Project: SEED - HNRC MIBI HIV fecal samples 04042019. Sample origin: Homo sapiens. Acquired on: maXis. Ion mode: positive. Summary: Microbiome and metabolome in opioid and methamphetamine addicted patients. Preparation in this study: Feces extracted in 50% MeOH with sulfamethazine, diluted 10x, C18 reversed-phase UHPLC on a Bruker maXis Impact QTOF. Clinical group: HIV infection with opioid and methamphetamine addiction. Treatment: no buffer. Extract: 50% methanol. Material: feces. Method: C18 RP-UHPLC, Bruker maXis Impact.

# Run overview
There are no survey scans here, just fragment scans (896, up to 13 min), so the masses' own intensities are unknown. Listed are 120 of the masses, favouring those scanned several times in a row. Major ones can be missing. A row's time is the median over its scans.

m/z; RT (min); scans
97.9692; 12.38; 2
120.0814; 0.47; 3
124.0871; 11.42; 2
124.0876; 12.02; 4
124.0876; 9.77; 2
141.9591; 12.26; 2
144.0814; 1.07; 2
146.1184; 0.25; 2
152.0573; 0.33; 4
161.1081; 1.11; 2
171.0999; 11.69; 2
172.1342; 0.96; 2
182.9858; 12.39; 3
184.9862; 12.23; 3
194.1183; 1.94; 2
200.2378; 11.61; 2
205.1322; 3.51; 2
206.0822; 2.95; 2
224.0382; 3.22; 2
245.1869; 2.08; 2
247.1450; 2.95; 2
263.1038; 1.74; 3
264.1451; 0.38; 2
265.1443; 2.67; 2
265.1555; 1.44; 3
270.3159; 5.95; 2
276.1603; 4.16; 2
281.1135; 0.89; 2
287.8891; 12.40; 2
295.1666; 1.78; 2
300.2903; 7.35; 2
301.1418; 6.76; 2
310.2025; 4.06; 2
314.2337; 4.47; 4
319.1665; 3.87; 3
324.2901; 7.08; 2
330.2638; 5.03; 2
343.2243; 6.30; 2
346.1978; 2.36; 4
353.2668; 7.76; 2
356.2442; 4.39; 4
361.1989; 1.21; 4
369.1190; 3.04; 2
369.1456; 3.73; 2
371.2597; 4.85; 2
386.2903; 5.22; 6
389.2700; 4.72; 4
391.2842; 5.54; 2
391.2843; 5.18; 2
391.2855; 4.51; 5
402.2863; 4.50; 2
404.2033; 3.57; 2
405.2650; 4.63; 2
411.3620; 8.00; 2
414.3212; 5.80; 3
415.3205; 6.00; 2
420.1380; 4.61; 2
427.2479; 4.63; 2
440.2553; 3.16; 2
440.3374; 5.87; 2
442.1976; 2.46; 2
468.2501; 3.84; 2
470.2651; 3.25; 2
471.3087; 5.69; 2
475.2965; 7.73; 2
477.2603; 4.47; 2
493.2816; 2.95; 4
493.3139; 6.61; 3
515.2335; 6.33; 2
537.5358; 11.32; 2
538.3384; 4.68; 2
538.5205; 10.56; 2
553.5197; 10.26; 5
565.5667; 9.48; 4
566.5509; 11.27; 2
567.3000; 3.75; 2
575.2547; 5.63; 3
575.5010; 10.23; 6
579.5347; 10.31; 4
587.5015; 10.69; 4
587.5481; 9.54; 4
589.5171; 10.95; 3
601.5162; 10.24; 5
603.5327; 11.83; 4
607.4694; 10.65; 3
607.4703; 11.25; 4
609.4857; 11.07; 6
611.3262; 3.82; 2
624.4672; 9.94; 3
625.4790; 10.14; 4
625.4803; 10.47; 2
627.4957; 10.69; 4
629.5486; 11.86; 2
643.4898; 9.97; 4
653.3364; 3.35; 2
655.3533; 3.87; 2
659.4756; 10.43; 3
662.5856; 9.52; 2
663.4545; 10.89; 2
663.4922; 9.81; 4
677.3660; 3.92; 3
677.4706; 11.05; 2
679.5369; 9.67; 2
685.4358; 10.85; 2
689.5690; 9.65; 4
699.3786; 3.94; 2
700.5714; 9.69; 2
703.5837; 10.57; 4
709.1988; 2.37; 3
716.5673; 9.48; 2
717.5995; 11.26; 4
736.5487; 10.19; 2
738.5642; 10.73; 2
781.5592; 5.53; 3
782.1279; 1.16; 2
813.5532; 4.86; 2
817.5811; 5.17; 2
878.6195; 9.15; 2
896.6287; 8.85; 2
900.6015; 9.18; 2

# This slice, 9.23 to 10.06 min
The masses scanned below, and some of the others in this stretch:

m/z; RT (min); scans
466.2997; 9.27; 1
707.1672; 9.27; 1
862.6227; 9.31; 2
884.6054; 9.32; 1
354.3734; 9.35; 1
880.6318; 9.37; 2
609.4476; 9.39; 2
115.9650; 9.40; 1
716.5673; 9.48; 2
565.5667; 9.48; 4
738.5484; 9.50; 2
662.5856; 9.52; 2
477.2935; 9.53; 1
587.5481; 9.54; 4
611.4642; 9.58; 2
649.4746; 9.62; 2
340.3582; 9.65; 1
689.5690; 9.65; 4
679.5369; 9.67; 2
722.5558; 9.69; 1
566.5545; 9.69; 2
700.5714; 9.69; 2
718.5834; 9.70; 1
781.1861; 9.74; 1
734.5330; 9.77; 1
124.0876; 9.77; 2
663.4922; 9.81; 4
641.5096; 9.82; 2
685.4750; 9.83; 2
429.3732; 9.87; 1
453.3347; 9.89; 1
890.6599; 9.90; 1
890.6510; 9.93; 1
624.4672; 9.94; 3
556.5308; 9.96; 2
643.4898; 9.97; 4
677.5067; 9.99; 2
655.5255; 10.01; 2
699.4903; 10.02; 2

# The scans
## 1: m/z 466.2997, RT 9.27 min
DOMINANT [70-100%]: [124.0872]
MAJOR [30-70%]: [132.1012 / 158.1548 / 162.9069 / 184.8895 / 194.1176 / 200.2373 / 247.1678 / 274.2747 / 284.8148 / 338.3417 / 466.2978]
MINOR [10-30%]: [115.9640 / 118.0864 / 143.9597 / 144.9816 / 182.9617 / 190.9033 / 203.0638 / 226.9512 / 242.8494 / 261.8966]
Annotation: Small ions: 118.0864 C5H12NO2+. Formula candidates: C26H44NO4S+, score 0.20. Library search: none.

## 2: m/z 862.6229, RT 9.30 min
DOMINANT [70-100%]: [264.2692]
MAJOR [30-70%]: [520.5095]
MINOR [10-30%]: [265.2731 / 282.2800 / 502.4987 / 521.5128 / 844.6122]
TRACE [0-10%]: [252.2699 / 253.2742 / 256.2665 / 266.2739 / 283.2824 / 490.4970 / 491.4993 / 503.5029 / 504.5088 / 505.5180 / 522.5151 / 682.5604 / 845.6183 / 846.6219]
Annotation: C46H87NO13, seen as [M+H]+: Hex2Cer 18:1;O2/16:0.
Peak formulas, by exact mass: 252.2699: C17H34N+ | 256.2665: C16H34NO+ | 264.2692: C18H34N+ | 282.2800: C18H36NO+ | 490.4970: C33H64NO+ | 502.4987: C34H64NO+ | 520.5095: C34H66NO2+ | 682.5604: C40H76NO7+ | 844.6122: C46H86NO12+

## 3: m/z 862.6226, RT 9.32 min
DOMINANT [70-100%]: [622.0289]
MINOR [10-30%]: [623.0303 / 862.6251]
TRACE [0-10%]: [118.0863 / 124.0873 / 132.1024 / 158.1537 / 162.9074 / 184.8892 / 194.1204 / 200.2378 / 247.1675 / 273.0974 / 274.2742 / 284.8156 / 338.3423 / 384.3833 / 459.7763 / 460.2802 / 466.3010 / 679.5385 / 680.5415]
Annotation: Ion formula C46H88NO13+; adduct and structure open. A better scan would help confirm this. Some main peaks are unassigned, so the spectrum may be mixed.

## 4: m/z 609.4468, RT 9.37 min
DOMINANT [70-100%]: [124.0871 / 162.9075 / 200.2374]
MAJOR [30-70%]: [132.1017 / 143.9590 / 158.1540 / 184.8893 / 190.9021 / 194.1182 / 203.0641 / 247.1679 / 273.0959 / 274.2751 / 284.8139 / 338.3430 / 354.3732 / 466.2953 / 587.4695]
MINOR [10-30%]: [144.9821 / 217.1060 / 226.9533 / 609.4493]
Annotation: No confident formula. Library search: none.

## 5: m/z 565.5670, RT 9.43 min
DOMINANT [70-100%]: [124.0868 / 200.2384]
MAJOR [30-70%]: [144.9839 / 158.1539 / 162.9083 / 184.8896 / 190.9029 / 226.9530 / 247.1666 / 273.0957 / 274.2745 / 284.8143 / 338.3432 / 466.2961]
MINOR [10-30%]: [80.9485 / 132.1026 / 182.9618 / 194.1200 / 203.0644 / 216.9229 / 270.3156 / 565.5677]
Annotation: Ion formula C36H73N2O2+; adduct and structure open. A better scan would help confirm this. Some main peaks are unassigned, so the spectrum may be mixed.

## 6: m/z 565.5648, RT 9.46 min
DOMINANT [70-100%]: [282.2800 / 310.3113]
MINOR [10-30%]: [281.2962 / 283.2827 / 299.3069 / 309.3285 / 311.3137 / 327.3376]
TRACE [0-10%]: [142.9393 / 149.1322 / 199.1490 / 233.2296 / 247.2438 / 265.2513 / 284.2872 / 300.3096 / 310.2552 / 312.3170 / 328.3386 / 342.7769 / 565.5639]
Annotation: Likely N-[2-(hexadecanoylamino)ethyl]octadecanamide, CCCCCCCCCCCCCCCCCC(=O)NCCNC(=O)CCCCCCCCCCCCCCC or a close isomer (C36H72N2O2, [M+H]+). Class: Fatty Acyls.
Peak formulas, by exact mass: 281.2962: C18H37N2+ | 282.2800: C18H36NO+ | 299.3069: C18H39N2O+ | 309.3285: C20H41N2+ | 310.3113: C20H40NO+ | 327.3376: C20H43N2O+ | 565.5639: C36H73N2O2+ precursor

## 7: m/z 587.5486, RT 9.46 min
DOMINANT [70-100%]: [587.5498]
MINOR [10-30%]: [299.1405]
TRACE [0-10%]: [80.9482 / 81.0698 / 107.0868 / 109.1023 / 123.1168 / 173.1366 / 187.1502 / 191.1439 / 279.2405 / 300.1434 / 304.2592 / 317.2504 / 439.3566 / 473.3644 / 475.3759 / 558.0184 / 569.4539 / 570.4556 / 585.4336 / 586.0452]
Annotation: Appears at about the same time as scan 6, and the two masses fit one molecule, C36H72N2O2, as [M+H]+ there and [M+Na]+ here. Without that clue: Small ions: 109.1023 C8H13+, 107.0868 C8H11+. No confident formula. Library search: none.

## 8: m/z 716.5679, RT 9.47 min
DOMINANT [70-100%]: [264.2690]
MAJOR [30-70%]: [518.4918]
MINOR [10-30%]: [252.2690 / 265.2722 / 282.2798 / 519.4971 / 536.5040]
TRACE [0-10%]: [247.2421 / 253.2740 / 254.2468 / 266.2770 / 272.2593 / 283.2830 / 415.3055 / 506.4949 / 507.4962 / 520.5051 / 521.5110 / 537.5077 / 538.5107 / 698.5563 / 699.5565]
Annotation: Ion C40H78NO9+, likely [M+H]+ of C40H77NO9; structure open. Class: Sphingolipids.
Peak formulas, by exact mass: 252.2690: C17H34N+ | 264.2690: C18H34N+ | 272.2593: C16H34NO2+ | 282.2798: C18H36NO+ | 506.4949: C33H64NO2+ | 507.4962: C37H63+ | 518.4918: C34H64NO2+ | 536.5040: C34H66NO3+ | 698.5563: C40H76NO8+

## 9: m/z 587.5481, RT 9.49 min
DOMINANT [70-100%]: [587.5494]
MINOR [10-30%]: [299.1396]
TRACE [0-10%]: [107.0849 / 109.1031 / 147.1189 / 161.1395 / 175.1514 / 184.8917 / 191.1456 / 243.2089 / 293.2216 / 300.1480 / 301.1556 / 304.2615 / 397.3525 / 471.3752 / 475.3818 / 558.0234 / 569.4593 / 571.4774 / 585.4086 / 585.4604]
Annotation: Comes out with scan 6, and the two masses fit one molecule, C36H72N2O2, as [M+H]+ there and [M+Na]+ here. From this scan alone: Small ions: 161.1395 C6H17N4O+, 109.1031 C8H13+. No confident formula. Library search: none.

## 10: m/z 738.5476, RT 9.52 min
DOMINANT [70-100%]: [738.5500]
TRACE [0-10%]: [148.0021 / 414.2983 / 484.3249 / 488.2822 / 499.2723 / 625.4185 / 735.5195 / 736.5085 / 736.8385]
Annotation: Comes out with scan 8, and the two masses fit one molecule, C40H77NO9, as [M+H]+ there and [M+Na]+ here. Probably HexCer 34:1;O3, C40H77NO9, as [M+Na]+. This ion alone may not settle the call.
Peak formulas, by exact mass: 488.2822: C22H43NNaO9+ | 738.5500: C40H77NNaO9+ precursor

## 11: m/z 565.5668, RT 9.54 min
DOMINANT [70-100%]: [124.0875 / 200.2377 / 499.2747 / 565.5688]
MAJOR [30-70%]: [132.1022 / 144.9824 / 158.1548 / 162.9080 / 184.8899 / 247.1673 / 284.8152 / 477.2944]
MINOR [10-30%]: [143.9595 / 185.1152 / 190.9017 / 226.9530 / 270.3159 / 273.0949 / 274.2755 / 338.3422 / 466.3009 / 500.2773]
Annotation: Ion formula C36H73N2O2+; adduct and structure open. A better scan would help confirm this. Some main peaks are unassigned, so the spectrum may be mixed.

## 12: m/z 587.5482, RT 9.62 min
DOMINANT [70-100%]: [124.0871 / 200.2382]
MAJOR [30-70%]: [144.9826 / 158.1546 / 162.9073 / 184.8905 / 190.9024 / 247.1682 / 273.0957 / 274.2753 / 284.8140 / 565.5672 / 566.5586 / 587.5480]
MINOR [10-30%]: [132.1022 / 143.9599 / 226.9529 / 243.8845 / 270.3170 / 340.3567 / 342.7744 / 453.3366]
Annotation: Comes out with scan 6, and together they fit one molecule, C36H72N2O2, as [M+H]+ there and [M+Na]+ here. That would make the ion C36H72N2NaO2+.

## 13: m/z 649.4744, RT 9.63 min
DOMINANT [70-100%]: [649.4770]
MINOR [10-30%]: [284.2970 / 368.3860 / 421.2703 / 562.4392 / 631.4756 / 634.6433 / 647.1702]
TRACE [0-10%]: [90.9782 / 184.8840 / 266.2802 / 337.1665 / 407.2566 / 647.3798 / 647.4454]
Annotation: Ion formula C35H66N2NaO7+; adduct and structure open. A better scan would help confirm this.

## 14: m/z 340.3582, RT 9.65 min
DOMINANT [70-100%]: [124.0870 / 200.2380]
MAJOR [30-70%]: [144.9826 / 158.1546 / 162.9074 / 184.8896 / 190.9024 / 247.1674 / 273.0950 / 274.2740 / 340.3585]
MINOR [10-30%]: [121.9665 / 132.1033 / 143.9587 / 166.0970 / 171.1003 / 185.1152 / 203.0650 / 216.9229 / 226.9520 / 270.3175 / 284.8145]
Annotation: Ion formula C22H46NO+; adduct and structure open. A better scan would help confirm this. Some main peaks are unassigned, so the spectrum may be mixed.

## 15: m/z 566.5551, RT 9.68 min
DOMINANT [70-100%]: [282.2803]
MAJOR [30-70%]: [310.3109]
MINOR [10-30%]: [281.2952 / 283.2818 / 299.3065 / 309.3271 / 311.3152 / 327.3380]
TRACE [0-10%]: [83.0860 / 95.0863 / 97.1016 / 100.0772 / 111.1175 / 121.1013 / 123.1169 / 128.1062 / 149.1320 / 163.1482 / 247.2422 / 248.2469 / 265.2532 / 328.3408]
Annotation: Small ions: 97.1016 C7H13+. Formula candidates: C36H72NO3+, score 0.10. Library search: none.

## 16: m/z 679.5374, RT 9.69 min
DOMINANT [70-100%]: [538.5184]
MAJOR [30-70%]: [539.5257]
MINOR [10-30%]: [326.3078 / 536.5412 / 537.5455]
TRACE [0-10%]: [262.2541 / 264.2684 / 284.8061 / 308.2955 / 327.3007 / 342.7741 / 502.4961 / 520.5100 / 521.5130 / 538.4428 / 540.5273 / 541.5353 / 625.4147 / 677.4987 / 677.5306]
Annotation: A weak lead: PE-Cer 34:0;O3, C36H75N2O7P, [M+H]+.
Peak formulas, by exact mass: 264.2684: C18H34N+ | 308.2955: C20H38NO+ | 326.3078: C20H40NO2+ | 520.5100: C34H66NO2+ | 536.5412: C35H70NO2+ | 538.5184: C34H68NO3+

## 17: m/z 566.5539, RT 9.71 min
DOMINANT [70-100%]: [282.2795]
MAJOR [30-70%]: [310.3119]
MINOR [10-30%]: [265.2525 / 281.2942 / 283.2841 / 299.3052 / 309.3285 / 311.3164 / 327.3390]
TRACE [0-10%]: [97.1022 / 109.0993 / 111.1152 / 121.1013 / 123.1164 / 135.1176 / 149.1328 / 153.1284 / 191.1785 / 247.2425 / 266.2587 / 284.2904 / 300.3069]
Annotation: Formula candidates: C36H72NO3+, score 0.53. If right, neutral C36H71NO3, [M+H]+. Assuming C36H72NO3+: fragments: 310.3119 C20H40NO+, 282.2795 C18H36NO+, 265.2525 C18H33O+, 247.2425 C18H31+, 149.1328 C11H17+, 135.1176 C10H15+. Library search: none.

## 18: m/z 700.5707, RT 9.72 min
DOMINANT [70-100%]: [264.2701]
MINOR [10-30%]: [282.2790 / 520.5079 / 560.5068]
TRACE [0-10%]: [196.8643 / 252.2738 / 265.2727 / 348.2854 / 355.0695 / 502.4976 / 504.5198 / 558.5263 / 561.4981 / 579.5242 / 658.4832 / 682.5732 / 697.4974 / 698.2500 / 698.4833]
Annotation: HexCer 18:1;O2/16:0, C40H77NO8, [M+H]+; hexosylceramide by its class-specific fragments.
Peak formulas, by exact mass: 264.2701: C18H34N+ | 282.2790: C18H36NO+ | 502.4976: C34H64NO+ | 504.5198: C34H66NO+ | 520.5079: C34H66NO2+ | 558.5263: C37H68NO2+

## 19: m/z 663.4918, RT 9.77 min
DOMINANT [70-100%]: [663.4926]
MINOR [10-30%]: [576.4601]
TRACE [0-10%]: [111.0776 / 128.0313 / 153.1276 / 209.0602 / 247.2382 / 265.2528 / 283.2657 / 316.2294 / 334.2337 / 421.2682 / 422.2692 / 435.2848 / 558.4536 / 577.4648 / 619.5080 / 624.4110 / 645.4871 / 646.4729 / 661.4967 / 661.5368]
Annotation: [M+Na]+ of C36H68N2O7; a weak lead is Topostin D (D640), CCCCCCCCCCCCCC(CC(=O)NCC(=O)NC(CO)C(=O)O)OC(=O)CCCCCCCCCCCC(C)C or something close to it.
Peak formulas, by exact mass: 111.0776: C5H12NaO+ | 128.0313: C3H7NNaO3+ | 153.1276: C10H17O+ | 283.2657: C18H35O2+ | 334.2337: C18H33NNaO3+ | 421.2682: C21H38N2NaO5+ | 435.2848: C22H40N2NaO5+ | 619.5080: C35H68N2NaO5+ | 645.4871: C36H66N2NaO6+ | 646.4729: C36H65NNaO7+ | 663.4926: C36H68N2NaO7+ precursor

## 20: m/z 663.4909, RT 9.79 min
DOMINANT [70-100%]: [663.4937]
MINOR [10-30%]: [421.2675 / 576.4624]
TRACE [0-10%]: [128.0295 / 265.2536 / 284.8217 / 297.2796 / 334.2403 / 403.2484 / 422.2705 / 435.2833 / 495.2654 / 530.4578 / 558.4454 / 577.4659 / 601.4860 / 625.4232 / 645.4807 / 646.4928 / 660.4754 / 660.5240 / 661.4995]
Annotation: [M+Na]+ of C36H68N2O7; a weak lead is Topostin D (D640), CCCCCCCCCCCCCC(CC(=O)NCC(=O)NC(CO)C(=O)O)OC(=O)CCCCCCCCCCCC(C)C or something close to it. Class: Carboxylic acids and derivatives.
Peak formulas, by exact mass: 297.2796: C19H37O2+ | 421.2675: C21H38N2NaO5+ | 435.2833: C22H40N2NaO5+ | 645.4807: C36H66N2NaO6+ | 663.4937: C36H68N2NaO7+ precursor

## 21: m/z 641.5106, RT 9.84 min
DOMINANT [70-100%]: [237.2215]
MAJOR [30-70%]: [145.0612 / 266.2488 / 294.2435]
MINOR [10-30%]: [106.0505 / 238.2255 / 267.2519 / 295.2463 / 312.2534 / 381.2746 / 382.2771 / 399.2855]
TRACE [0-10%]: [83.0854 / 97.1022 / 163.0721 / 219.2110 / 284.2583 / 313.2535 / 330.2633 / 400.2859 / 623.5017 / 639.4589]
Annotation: Comes out with scan 19, and the two masses fit one molecule, C36H68N2O7, as [M+Na]+ there and [M+H]+ here. That would make the ion C36H69N2O7+.
Peak formulas, by exact mass: 83.0854: C6H11+ | 97.1022: C7H13+ | 106.0505: C3H8NO3+ | 145.0612: C5H9N2O3+ | 163.0721: C5H11N2O4+ | 219.2110: C16H27+ | 237.2215: C16H29O+ | 266.2488: C17H32NO+ | 284.2583: C17H34NO2+ | 294.2435: C18H32NO2+ | 312.2534: C18H34NO3+ | 313.2535: C22H33O+ | 330.2633: C18H36NO4+ | 381.2746: C21H37N2O4+ | 399.2855: C21H39N2O5+ | 623.5017: C36H67N2O6+

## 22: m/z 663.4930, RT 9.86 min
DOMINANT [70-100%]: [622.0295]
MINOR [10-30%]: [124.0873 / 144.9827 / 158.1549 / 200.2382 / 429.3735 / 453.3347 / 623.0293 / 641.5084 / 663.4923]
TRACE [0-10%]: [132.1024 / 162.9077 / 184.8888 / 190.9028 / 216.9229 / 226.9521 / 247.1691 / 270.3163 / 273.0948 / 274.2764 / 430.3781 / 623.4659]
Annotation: Ion formula C36H68N2NaO7+; adduct and structure open. A better scan would help confirm this. Some main peaks are unassigned, so the spectrum may be mixed.

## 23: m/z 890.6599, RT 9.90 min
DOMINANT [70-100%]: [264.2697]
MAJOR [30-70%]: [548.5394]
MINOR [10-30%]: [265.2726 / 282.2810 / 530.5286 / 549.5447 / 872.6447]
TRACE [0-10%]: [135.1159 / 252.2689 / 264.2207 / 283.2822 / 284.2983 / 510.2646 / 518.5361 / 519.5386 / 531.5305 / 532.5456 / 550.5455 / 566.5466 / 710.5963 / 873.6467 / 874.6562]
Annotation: Ion C48H92NO13+, likely [M+H]+ of C48H91NO13; structure open. Class: Sphingolipids.
Peak formulas, by exact mass: 252.2689: C17H34N+ | 264.2697: C18H34N+ | 282.2810: C18H36NO+ | 518.5361: C35H68NO+ | 530.5286: C36H68NO+ | 548.5394: C36H70NO2+ | 872.6447: C48H90NO12+

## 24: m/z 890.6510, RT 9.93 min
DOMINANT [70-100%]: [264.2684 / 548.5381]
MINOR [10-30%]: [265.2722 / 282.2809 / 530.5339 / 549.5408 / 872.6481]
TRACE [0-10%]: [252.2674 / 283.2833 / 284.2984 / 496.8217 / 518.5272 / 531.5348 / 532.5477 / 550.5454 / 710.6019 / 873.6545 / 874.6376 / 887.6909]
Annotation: Ion C48H92NO13+, likely [M+H]+ of C48H91NO13; structure open. Class: Sphingolipids.
Peak formulas, by exact mass: 252.2674: C17H34N+ | 264.2684: C18H34N+ | 282.2809: C18H36NO+ | 284.2984: C18H38NO+ | 530.5339: C36H68NO+ | 548.5381: C36H70NO2+ | 872.6481: C48H90NO12+

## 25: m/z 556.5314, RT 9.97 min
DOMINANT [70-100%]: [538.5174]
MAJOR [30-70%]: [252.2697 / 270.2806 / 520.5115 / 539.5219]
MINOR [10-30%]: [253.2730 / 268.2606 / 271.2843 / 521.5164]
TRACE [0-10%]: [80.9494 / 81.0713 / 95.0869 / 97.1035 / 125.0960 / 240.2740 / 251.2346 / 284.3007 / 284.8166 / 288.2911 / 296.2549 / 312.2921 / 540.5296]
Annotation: Ion C34H70NO4+, likely [M+H]+ of C34H69NO4; structure open. Class: Sphingolipids.
Peak formulas, by exact mass: 81.0713: C6H9+ | 95.0869: C7H11+ | 125.0960: C8H13O+ | 252.2697: C17H34N+ | 270.2806: C17H36NO+ | 288.2911: C17H38NO2+ | 312.2921: C19H38NO2+ | 520.5115: C34H66NO2+ | 538.5174: C34H68NO3+

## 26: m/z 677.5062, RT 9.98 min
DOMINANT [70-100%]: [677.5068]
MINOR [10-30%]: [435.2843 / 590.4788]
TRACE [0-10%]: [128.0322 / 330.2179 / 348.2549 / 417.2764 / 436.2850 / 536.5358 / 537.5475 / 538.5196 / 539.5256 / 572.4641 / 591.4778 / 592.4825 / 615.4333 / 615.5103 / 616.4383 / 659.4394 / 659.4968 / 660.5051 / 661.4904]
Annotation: Ion C37H70N2NaO7+, likely [M+Na]+ of C37H70N2O7; structure open.
Chance of each structure for C37H70N2O7 [M+Na]+: 0.48 CC(C)CCCCCCCCCCCC(=O)OC(CCCCCCCCCCCC(C)C)CC(=O)NCC(=O)NC(CO)C(=O)O | 0.07 NAGlySer 15:0/17:0, CCCCCCCCCCCCCCC(=O)OC(CCCCCCCC)CCCCCCCC(=O)NCC(=O)NC(CO)C(=O)O | 0.05 CCCC(C)CCCCCCCCCC(CC(=O)NCC(=O)NC(CO)C(=O)O)OC(=O)CCCCCCCCCCCC(C)C | 0.40 none of these
Peak formulas, by exact mass: 128.0322: C3H7NNaO3+ | 417.2764: C22H38N2NaO4+ | 435.2843: C22H40N2NaO5+ | 538.5196: C34H68NO3+ | 615.5103: C36H68N2NaO4+ | 659.4968: C37H68N2NaO6+ | 677.5068: C37H70N2NaO7+ precursor

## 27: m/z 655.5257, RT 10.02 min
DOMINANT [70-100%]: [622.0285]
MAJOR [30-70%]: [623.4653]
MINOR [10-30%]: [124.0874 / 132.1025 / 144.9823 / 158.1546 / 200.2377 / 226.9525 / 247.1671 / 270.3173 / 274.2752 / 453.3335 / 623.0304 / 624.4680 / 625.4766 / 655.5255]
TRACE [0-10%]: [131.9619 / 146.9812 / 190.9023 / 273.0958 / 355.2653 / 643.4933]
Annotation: Elutes with scan 26, and the two masses fit one molecule, C37H70N2O7, as [M+Na]+ there and [M+H]+ here. That would make the ion C37H71N2O7+.

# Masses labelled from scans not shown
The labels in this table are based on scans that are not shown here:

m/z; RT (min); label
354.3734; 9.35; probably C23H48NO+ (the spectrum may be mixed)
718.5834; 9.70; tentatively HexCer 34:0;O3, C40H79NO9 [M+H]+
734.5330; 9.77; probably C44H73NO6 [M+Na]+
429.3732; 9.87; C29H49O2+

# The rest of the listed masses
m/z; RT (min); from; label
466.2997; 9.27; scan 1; unassigned
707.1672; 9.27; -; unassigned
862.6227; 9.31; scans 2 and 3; putatively Hex2Cer 18:1;O2/16:0, C46H87NO13 [M+H]+
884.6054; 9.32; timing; probably [M+Na]+ of the molecule that gives 862.6227 (putatively Hex2Cer 18:1;O2/16:0)
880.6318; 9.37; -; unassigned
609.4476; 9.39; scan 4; unassigned
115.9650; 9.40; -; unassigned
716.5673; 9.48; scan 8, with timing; probably [M+H]+ of the molecule that gives 738.5484 (likely HexCer 34:1;O3)
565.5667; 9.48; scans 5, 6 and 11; likely N-[2-(hexadecanoylamino)ethyl]octadecanamide or an isomer, C36H72N2O2 [M+H]+, usually a lab contaminant
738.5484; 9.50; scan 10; likely HexCer 34:1;O3, C40H77NO9 [M+Na]+
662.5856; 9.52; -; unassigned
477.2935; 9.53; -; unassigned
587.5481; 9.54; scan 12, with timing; probably [M+Na]+ of the molecule that gives 565.5667 (likely N-[2-(hexadecanoylamino)ethyl]octadecanamide or an isomer), usually a lab contaminant
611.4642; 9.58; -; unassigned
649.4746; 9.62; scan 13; probably C35H66N2NaO7+
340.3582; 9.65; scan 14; probably C22H46NO+ (the spectrum may be mixed)
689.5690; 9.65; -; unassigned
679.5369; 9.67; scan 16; tentatively PE-Cer 34:0;O3, C36H75N2O7P [M+H]+
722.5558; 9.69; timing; probably [M+Na]+ of the molecule that gives 700.5714 (HexCer 18:1;O2/16:0)
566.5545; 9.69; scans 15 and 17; unassigned
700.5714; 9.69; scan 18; HexCer 18:1;O2/16:0, C40H77NO8 [M+H]+
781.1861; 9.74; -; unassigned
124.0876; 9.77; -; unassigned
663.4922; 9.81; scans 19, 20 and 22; tentatively Topostin D (D640) or an isomer, C36H68N2O7 [M+Na]+
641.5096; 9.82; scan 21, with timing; probably [M+H]+ of the molecule that gives 663.4922 (tentatively Topostin D (D640) or an isomer)
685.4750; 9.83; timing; probably [M+2Na-H]+ of the molecule that gives 663.4922 (tentatively Topostin D (D640) or an isomer)
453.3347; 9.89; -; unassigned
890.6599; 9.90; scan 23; probably C48H91NO13 [M+H]+
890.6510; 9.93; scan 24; probably C48H91NO13 [M+H]+
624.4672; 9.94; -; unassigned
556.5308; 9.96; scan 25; probably C34H69NO4 [M+H]+
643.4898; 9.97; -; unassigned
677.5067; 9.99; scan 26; probably C37H70N2O7 [M+Na]+
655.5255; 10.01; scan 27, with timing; probably [M+H]+ of the molecule that gives 677.5067 (C37H70N2O7)
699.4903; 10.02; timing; probably [M+2Na-H]+ of the molecule that gives 677.5067 (C37H70N2O7)

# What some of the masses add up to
- At 9.31 min, 2 masses probably come from one molecule, putatively Hex2Cer 18:1;O2/16:0 (C46H87NO13): 862.6227 [M+H]+ and 884.6054 [M+Na]+.
- At 9.48 min, 2 masses probably come from one molecule, likely N-[2-(hexadecanoylamino)ethyl]octadecanamide or an isomer (C36H72N2O2), usually a lab contaminant: 565.5667 [M+H]+ and 587.5481 [M+Na]+.
- At 9.50 min, 2 masses probably come from one molecule, likely HexCer 34:1;O3 (C40H77NO9): 738.5484 [M+Na]+ and 716.5673 [M+H]+.
- At 9.69 min, 2 masses probably come from one molecule, HexCer 18:1;O2/16:0 (C40H77NO8): 700.5714 [M+H]+ and 722.5558 [M+Na]+.
- At 9.81 min, 3 masses probably come from one molecule, tentatively Topostin D (D640) or an isomer (C36H68N2O7): 663.4922 [M+Na]+, 641.5096 [M+H]+ and 685.4750 [M+2Na-H]+.
- At 9.99 min, 3 masses probably come from one molecule, C37H70N2O7: 677.5067 [M+Na]+, 655.5255 [M+H]+ and 699.4903 [M+2Na-H]+.